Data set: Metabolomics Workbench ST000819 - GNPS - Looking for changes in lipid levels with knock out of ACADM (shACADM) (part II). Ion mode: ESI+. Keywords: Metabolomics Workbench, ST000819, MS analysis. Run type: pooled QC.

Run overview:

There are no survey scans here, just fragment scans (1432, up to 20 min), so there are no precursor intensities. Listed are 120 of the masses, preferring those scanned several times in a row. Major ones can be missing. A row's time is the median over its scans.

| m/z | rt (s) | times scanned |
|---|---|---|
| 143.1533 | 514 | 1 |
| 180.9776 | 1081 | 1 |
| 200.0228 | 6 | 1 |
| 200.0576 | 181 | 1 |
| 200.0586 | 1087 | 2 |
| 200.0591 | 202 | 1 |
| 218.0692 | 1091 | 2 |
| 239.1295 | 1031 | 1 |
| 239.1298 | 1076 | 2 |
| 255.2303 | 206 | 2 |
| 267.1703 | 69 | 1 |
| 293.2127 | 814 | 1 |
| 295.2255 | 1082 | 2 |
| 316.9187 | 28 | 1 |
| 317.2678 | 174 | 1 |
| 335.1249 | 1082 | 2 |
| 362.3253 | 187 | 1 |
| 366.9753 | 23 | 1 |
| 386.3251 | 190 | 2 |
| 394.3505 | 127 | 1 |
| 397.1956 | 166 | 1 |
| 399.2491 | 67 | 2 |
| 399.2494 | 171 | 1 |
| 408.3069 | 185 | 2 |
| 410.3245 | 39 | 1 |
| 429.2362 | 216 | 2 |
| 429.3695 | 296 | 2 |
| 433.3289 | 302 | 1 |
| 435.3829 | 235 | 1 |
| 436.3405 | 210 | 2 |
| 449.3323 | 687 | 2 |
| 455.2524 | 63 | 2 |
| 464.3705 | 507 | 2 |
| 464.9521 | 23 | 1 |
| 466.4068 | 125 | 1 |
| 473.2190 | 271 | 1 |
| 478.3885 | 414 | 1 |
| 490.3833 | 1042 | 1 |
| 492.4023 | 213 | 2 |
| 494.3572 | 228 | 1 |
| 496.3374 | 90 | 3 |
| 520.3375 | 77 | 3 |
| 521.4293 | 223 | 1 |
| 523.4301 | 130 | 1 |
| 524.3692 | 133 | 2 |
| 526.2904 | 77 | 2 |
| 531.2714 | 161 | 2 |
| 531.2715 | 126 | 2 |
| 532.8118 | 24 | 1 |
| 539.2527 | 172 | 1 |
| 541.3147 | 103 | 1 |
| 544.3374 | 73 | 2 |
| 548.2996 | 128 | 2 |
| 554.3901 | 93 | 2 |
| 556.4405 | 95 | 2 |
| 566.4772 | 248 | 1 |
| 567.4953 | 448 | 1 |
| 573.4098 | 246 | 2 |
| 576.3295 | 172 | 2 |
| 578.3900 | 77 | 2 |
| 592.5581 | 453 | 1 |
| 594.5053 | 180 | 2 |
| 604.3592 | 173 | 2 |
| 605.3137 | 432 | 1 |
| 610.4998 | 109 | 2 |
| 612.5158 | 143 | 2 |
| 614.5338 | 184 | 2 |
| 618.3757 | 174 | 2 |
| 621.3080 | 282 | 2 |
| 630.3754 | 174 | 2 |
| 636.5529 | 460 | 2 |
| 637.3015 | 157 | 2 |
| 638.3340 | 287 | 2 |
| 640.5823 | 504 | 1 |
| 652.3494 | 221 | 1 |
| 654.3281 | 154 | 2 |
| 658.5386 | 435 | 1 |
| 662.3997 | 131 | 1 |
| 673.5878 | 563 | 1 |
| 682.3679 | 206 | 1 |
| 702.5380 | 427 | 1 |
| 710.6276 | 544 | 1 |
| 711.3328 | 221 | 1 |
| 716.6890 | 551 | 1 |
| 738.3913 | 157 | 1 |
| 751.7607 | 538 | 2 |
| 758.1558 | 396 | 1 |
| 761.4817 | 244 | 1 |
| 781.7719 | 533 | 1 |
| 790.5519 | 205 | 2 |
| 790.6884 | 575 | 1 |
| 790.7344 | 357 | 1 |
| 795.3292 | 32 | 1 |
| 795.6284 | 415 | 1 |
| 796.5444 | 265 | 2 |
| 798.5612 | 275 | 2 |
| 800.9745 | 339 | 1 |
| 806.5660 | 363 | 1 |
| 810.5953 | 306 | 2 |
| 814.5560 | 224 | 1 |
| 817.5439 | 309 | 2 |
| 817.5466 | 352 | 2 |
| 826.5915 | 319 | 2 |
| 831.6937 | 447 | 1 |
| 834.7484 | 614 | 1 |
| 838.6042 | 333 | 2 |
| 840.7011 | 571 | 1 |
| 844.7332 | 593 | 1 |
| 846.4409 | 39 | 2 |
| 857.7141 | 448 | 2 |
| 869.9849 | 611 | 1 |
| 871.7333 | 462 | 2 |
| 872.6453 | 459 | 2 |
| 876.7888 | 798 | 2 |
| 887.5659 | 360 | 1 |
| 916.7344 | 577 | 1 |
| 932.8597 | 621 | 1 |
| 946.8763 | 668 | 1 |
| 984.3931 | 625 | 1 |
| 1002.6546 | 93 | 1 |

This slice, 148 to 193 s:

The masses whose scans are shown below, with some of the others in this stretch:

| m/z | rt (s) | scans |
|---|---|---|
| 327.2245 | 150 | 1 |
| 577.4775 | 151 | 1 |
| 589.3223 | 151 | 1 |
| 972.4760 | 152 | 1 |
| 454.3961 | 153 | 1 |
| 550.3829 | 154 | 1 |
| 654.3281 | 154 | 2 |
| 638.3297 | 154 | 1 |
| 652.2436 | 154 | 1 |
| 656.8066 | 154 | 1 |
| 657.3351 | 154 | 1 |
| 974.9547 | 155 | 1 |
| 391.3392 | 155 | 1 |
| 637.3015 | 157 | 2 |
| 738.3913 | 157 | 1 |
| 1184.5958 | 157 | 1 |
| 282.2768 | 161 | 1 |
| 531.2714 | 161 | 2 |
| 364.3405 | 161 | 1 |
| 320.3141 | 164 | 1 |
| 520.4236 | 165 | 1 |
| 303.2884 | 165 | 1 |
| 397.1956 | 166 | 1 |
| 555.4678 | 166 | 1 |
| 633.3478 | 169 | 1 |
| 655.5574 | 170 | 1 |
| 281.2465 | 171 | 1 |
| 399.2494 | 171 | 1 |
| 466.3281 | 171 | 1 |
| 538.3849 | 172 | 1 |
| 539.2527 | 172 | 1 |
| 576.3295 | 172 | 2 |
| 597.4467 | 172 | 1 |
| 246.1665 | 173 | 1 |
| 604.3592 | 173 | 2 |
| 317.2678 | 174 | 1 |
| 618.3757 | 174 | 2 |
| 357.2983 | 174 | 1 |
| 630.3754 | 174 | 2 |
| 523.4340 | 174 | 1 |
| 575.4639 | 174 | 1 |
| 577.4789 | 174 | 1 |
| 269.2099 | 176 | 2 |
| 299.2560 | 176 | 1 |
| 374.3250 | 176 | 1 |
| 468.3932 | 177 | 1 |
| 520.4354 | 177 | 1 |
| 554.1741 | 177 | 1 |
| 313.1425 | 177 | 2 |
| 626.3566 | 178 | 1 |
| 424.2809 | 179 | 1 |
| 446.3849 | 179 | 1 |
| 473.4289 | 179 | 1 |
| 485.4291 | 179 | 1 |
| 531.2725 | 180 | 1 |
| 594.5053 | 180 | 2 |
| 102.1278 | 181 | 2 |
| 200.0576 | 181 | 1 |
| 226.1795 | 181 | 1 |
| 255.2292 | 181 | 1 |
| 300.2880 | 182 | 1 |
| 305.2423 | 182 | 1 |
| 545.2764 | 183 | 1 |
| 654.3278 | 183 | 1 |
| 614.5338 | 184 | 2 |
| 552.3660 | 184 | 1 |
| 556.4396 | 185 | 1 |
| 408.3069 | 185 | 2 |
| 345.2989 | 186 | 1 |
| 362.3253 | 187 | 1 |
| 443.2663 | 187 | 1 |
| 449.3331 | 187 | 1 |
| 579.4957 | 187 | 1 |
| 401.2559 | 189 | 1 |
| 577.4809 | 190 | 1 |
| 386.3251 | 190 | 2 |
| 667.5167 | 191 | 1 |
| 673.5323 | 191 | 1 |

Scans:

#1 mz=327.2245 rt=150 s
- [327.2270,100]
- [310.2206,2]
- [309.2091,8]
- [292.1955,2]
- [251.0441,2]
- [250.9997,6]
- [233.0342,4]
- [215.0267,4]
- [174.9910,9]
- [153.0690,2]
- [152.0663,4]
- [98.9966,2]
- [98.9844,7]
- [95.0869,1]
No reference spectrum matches. No confident formula.

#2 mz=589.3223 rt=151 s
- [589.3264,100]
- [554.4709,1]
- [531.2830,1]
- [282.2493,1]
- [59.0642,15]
Best ion formula, uncertain: C35H45N2O6+. Another ion of the same compound would help confirm this.

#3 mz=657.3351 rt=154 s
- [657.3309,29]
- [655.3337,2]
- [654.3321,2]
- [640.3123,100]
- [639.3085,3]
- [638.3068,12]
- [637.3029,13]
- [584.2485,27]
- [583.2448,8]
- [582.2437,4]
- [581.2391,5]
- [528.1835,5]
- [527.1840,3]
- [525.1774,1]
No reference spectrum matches. Formula candidates: C35H49N2O10+ 0.24. Precursor loses NH3 to 640.3123.

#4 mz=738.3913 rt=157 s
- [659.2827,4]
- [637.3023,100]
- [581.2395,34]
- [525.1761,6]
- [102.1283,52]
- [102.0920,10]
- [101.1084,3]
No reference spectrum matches. No confident formula. By mass alone: 102.1283 C6H16N+, 102.0920 C5H12NO+.

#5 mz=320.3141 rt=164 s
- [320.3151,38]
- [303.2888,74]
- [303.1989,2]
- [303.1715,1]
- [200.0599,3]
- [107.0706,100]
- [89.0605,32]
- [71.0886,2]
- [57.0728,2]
Tentatively 2-(2-tetradecoxyethoxy)ethanol, CCCCCCCCCCCCCCOCCOCCO or a related isomer (C18H38O3, [M+NH4]+).
Peak formulas, by exact mass: 107.0706 C4H11O3+; 303.2888 C18H39O3+ (loss of NH3); 320.3151 C18H42NO3+ (precursor)

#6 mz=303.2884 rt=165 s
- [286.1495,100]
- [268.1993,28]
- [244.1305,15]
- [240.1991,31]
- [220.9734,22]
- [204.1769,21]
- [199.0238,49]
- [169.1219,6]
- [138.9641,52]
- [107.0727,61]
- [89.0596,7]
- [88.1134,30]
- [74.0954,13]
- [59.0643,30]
Elutes with scan 5, and the two masses fit one molecule, C18H38O3, as [M+NH4]+ there and [M+H]+ here. The ion is then C18H39O3+.

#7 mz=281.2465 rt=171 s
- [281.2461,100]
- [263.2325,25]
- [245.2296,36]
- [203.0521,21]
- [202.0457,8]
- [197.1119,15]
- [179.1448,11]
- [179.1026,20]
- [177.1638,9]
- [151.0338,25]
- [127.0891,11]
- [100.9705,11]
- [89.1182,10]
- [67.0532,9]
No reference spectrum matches. No confident formula.

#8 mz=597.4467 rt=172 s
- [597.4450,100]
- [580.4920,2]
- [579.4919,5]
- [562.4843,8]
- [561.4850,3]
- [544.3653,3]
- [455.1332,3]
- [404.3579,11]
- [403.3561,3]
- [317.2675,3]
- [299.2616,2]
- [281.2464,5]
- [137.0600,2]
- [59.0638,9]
Composition C36H62NaO5+; not identified further. Another ion of the same compound would help confirm this.

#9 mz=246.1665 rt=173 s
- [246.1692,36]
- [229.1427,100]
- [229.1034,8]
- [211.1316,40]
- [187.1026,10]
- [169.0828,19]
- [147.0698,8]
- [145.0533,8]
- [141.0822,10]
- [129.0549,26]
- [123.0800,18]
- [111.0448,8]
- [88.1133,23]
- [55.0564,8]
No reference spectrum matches. No confident formula. Precursor loses H2O + NH3 to 211.1316.

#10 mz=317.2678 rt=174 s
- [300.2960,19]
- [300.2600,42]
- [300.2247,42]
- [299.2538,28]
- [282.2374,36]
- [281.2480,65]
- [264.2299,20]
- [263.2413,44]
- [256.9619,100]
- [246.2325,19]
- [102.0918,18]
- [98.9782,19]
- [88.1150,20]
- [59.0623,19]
Best ion formula, uncertain: C18H37O4+.

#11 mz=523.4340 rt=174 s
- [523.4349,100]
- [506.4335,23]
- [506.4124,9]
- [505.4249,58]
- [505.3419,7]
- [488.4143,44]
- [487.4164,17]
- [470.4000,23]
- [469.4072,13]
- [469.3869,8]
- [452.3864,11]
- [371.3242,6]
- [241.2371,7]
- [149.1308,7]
Best ion formula, uncertain: C32H59O5+.
Peak formulas, by exact mass: 469.3869 C28H53O5+ (loss of C4H6); 469.4072 C32H53O2+ (loss of 3 H2O); 487.4164 C32H55O3+ (loss of 2 H2O); 505.4249 C32H57O4+ (loss of H2O); 506.4335 C32H58O4+•; 523.4349 C32H59O5+ (precursor)

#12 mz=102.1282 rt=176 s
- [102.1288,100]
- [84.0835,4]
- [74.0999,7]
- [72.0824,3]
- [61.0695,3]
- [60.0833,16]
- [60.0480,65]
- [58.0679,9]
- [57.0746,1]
Best ion formula, uncertain: C6H16N+.

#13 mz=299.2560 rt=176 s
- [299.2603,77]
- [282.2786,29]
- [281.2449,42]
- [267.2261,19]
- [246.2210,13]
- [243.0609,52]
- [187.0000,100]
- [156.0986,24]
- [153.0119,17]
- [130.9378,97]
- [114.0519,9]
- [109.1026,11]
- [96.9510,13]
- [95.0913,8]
Best ion formula, uncertain: C18H35O3+. This spectrum alone may not be enough to confirm it. Much of the strong signal is not assigned to this ion.

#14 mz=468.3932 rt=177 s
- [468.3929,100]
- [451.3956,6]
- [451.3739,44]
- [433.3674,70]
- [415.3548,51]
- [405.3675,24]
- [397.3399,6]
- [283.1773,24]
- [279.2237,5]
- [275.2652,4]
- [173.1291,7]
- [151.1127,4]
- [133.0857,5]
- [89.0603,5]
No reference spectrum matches. No confident formula. By mass alone: 151.1127 C10H15O+, 89.0603 C4H9O2+.

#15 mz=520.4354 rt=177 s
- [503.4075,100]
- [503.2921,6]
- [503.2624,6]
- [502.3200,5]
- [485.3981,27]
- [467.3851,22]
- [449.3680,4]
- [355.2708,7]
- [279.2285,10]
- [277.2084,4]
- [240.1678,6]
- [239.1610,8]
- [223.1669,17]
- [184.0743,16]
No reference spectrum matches. Formula candidates: C32H58NO4+ 0.74. If right, neutral C32H54O4, [M+NH4]+. Under C32H58NO4+: peaks explained: 503.4075 C32H55O4+, 485.3981 C32H53O3+, 467.3851 C32H51O2+. Precursor loses H2O + NH3 to 485.3981.

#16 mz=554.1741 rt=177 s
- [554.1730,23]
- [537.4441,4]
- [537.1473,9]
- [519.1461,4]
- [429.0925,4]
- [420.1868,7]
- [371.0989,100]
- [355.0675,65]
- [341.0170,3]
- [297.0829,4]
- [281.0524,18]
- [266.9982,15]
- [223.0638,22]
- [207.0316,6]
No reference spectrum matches. Formula candidates: C27H28N3O10+ 0.28.

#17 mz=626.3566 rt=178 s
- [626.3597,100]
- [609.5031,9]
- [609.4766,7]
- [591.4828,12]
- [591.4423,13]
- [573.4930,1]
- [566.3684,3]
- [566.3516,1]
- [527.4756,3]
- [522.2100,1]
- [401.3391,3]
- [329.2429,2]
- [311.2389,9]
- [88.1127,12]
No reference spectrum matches. No confident formula. By mass alone: 88.1127 C5H14N+.

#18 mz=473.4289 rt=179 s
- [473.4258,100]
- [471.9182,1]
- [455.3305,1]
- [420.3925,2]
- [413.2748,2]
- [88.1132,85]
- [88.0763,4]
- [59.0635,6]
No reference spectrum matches. Formula candidates: C27H57N2O4+ 0.55. Under C27H57N2O4+: fragment formulas: 88.1132 C5H14N+, 88.0763 C4H10NO+.

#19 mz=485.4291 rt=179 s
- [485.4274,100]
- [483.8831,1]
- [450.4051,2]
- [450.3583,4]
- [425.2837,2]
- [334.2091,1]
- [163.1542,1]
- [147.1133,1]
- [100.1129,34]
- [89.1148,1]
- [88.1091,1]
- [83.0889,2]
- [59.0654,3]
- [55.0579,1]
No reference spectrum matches. Formula candidates: C28H57N2O4+ 0.31. By mass alone: 100.1129 C6H14N+.

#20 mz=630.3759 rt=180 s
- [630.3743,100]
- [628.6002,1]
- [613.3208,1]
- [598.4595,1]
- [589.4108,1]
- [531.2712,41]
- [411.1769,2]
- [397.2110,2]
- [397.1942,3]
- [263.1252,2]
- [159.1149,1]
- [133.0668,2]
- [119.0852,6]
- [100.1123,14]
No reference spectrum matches. No confident formula. By mass alone: 119.0852 C9H11+, 100.1123 C6H14N+.

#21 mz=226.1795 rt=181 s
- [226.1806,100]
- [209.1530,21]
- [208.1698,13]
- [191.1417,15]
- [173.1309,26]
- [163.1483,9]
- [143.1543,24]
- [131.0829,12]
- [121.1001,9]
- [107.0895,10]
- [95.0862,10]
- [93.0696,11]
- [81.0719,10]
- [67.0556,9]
Composition C13H24NO2+; not identified further. A better scan would help confirm this.

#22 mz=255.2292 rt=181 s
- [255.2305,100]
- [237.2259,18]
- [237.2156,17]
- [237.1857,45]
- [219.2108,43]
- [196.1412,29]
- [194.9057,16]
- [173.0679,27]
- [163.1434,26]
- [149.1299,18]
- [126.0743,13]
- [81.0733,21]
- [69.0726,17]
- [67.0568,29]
Best ion formula, uncertain: C16H31O2+.

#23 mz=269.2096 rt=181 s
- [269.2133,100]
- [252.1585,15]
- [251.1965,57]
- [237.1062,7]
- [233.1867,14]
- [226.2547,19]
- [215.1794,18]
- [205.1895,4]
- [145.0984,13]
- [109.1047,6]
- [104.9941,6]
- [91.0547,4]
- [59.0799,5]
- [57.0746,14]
Best ion formula, uncertain: C16H29O3+.

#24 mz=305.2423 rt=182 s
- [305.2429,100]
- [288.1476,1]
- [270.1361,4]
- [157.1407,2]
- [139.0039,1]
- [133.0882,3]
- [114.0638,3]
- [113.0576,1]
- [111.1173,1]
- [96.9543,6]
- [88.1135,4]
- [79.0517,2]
Best ion formula, uncertain: C18H34NaO2+. Another ion of the same compound would help confirm this.

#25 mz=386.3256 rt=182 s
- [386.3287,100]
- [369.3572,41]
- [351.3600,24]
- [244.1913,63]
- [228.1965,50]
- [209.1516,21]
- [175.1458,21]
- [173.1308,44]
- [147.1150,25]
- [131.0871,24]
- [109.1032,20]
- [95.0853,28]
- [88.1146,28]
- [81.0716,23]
Best ion formula, uncertain: C22H44NO4+.

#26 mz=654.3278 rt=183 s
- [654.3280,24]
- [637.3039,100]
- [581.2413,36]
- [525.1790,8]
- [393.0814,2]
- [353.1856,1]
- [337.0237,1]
Likely formula C33H50O8P2 ([M+NH4]+, ion C33H54NO8P2+).
Chance of each structure for C33H50O8P2 [M+NH4]+: CC(C)(C)c1ccc(OP2(=O)OCC3(CO2)COP(=O)(Oc2ccc(C(C)(C)C)cc2C(C)(C)C)OC3)c(C(C)(C)C)c1: 0.33; other: 0.67
Peak formulas, by exact mass: 525.1790 C25H35O8P2+ (loss of C8H19N); 581.2413 C29H43O8P2+ (loss of C4H11N); 637.3039 C33H51O8P2+ (loss of NH3); 654.3280 C33H54NO8P2+ (precursor)

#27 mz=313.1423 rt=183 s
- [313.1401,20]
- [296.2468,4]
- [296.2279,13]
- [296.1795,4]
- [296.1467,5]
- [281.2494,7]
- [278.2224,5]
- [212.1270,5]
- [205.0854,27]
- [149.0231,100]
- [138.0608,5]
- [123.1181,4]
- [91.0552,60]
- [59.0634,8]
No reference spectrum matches. Formula candidates: C19H21O4+ 0.73. If right, neutral C19H20O4, [M+H]+. Under C19H21O4+: peaks explained: 205.0854 C12H13O3+, 149.0231 C8H5O3+, 91.0552 C7H7+.

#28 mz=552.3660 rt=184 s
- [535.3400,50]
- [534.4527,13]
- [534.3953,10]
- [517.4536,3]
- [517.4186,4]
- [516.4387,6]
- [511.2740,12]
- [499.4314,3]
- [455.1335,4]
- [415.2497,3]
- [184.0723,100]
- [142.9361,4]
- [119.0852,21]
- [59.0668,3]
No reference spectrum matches. Formula candidates: C34H50NO5+ 0.49; C27H55NO8P+ 0.16. Precursor loses NH3 to 535.3400. By mass alone: 119.0852 C9H11+.

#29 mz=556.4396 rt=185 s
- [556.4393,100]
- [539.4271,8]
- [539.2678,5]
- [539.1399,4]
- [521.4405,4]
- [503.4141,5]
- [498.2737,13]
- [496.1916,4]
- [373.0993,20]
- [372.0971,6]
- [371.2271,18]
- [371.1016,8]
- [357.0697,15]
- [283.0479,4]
Best ion formula, uncertain: C28H62NO9+.

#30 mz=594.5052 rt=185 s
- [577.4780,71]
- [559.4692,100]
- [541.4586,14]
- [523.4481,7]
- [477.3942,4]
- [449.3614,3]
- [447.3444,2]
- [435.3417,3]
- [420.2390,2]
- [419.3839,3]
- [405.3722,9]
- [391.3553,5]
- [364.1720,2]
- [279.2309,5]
Likely formula C36H64O5 ([M+NH4]+, ion C36H68NO5+).
Peak formulas, by exact mass: 279.2309 C18H31O2+; 391.3553 C26H47O2+; 405.3722 C27H49O2+ (loss of C9H19NO3); 477.3942 C30H53O4+ (loss of C6H15NO); 523.4481 C36H59O2+; 541.4586 C36H61O3+ (loss of 2 H2O + NH3); 559.4692 C36H63O4+ (loss of H2O + NH3); 577.4780 C36H65O5+ (loss of NH3)

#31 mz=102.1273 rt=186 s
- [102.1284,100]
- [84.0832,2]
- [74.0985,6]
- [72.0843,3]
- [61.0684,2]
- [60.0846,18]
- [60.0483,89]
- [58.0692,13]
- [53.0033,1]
Best ion formula, uncertain: C6H16N+. Much of the strong signal is not assigned to this ion.

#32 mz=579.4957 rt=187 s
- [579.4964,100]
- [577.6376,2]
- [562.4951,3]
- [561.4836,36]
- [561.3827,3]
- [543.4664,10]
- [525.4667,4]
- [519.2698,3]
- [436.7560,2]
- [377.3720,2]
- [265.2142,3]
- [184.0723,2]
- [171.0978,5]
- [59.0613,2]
Best ion formula, uncertain: C36H67O5+.
Peak formulas, by exact mass: 265.2142 C17H29O2+; 525.4667 C36H61O2+ (loss of 3 H2O); 561.4836 C36H65O4+ (loss of H2O); 579.4964 C36H67O5+ (precursor)

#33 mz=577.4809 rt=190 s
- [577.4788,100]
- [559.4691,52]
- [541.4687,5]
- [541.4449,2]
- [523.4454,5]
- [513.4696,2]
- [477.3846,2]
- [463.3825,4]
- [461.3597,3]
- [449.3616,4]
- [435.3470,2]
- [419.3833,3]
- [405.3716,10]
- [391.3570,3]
Best ion formula, uncertain: C36H65O5+.
Peak formulas, by exact mass: 391.3570 C26H47O2+ (loss of C10H18O3); 405.3716 C27H49O2+ (loss of C9H16O3); 435.3470 C27H47O4+ (loss of C9H18O); 449.3616 C28H49O4+ (loss of C8H16O); 461.3597 C29H49O4+ (loss of C7H16O); 513.4696 C35H61O2+ (loss of CH2O2 + H2O); 559.4691 C36H63O4+ (loss of H2O); 577.4788 C36H65O5+ (precursor)

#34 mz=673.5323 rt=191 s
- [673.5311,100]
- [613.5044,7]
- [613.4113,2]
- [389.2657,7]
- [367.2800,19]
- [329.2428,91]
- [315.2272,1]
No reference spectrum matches. Formula candidates: C37H73N2O8+ 0.25.

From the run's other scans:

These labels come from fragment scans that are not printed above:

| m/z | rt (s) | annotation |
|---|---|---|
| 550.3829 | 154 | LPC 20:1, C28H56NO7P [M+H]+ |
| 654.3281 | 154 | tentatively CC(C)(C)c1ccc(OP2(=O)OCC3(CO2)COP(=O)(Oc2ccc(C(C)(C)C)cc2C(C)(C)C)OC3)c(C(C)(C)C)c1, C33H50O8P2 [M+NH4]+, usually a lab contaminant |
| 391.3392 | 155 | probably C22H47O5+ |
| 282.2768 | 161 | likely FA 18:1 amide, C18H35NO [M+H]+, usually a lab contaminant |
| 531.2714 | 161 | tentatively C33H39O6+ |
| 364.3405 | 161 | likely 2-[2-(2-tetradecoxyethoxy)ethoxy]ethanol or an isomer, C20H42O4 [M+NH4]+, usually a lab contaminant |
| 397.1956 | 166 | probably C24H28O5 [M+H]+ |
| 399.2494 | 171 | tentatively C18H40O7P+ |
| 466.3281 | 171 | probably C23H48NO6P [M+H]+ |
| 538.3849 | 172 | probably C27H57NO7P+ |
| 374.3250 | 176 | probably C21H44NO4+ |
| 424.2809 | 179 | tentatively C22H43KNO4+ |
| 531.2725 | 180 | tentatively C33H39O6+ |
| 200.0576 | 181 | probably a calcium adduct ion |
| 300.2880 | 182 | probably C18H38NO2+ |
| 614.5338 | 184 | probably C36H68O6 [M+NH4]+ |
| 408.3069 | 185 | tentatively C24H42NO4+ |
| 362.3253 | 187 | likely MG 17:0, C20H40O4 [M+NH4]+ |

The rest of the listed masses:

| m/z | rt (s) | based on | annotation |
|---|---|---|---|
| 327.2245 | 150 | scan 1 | not assigned |
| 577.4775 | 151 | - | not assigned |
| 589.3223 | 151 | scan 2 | tentatively C35H45N2O6+ |
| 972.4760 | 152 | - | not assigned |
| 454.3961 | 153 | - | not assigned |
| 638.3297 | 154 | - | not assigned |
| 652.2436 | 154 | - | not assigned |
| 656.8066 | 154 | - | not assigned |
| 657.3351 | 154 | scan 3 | not assigned |
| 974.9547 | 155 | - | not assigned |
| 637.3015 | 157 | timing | probably [M+H]+ of the molecule that gives 654.3281 (C33H50O8P2), usually a lab contaminant |
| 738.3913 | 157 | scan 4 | not assigned |
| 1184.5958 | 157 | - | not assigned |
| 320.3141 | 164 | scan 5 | tentatively 2-(2-tetradecoxyethoxy)ethanol or an isomer, C18H38O3 [M+NH4]+, usually a lab contaminant |
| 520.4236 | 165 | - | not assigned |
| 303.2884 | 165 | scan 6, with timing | probably [M+H]+ of the molecule that gives 320.3141 (tentatively 2-(2-tetradecoxyethoxy)ethanol or an isomer), usually a lab contaminant |
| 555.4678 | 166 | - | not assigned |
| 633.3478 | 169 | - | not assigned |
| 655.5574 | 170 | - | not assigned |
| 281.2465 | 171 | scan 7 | not assigned |
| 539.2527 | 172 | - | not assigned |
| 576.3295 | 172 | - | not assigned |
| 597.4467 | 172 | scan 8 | probably C36H62NaO5+ |
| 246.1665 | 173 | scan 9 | not assigned |
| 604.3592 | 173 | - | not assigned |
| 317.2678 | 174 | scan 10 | tentatively C18H37O4+ |
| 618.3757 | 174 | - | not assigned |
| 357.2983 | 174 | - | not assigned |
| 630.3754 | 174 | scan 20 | not assigned |
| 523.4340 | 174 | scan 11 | tentatively C32H59O5+ |
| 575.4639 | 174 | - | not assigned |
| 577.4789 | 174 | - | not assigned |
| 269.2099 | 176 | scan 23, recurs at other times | tentatively C16H29O3+ (perhaps background, or a peak's tail) |
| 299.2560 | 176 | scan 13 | tentatively C18H35O3+ (the spectrum may be mixed) |
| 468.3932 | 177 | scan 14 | not assigned |
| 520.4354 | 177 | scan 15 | not assigned |
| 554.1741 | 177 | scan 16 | not assigned |
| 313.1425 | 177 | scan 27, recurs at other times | not assigned (perhaps background, or a peak's tail) |
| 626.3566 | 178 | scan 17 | not assigned |
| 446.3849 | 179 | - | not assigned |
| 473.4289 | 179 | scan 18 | not assigned |
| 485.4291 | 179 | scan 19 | not assigned |
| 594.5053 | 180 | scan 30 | probably C36H64O5 [M+NH4]+ |
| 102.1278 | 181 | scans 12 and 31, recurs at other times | tentatively C6H16N+ (perhaps background, or a peak's tail) |
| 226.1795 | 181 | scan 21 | probably C13H24NO2+ |
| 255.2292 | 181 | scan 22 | tentatively C16H31O2+ |
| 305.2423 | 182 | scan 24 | tentatively C18H34NaO2+ |
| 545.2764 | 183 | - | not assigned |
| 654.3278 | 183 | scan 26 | probably C33H50O8P2 [M+NH4]+ |
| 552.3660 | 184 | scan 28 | not assigned |
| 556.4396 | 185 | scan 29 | tentatively C28H62NO9+ |
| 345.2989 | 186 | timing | probably [M+H]+ of the molecule that gives 362.3253 (likely MG 17:0) |
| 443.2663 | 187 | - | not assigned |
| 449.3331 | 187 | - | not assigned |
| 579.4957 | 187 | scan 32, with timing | probably [M+H-H2O]+ of the molecule that gives 614.5338 (C36H68O6) |
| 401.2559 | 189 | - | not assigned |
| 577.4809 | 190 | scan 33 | tentatively C36H65O5+ |
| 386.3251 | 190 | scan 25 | tentatively C22H44NO4+ |
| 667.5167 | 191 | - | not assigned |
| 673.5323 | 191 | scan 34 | not assigned |

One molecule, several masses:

- At 154 s, 2 masses probably come from one molecule, tentatively CC(C)(C)c1ccc(OP2(=O)OCC3(CO2)COP(=O)(Oc2ccc(C(C)(C)C)cc2C(C)(C)C)OC3)c(C(C)(C)C)c1 (C33H50O8P2), usually a lab contaminant: 654.3281 [M+NH4]+ and 637.3015 [M+H]+.
- At 164 s, 2 masses probably come from one molecule, tentatively 2-(2-tetradecoxyethoxy)ethanol or an isomer (C18H38O3), usually a lab contaminant: 320.3141 [M+NH4]+ and 303.2884 [M+H]+.
- At 184 s, 2 masses probably come from one molecule, C36H68O6: 614.5338 [M+NH4]+ and 579.4957 [M+H-H2O]+.
- At 187 s, 2 masses probably come from one molecule, likely MG 17:0 (C20H40O4): 362.3253 [M+NH4]+ and 345.2989 [M+H]+.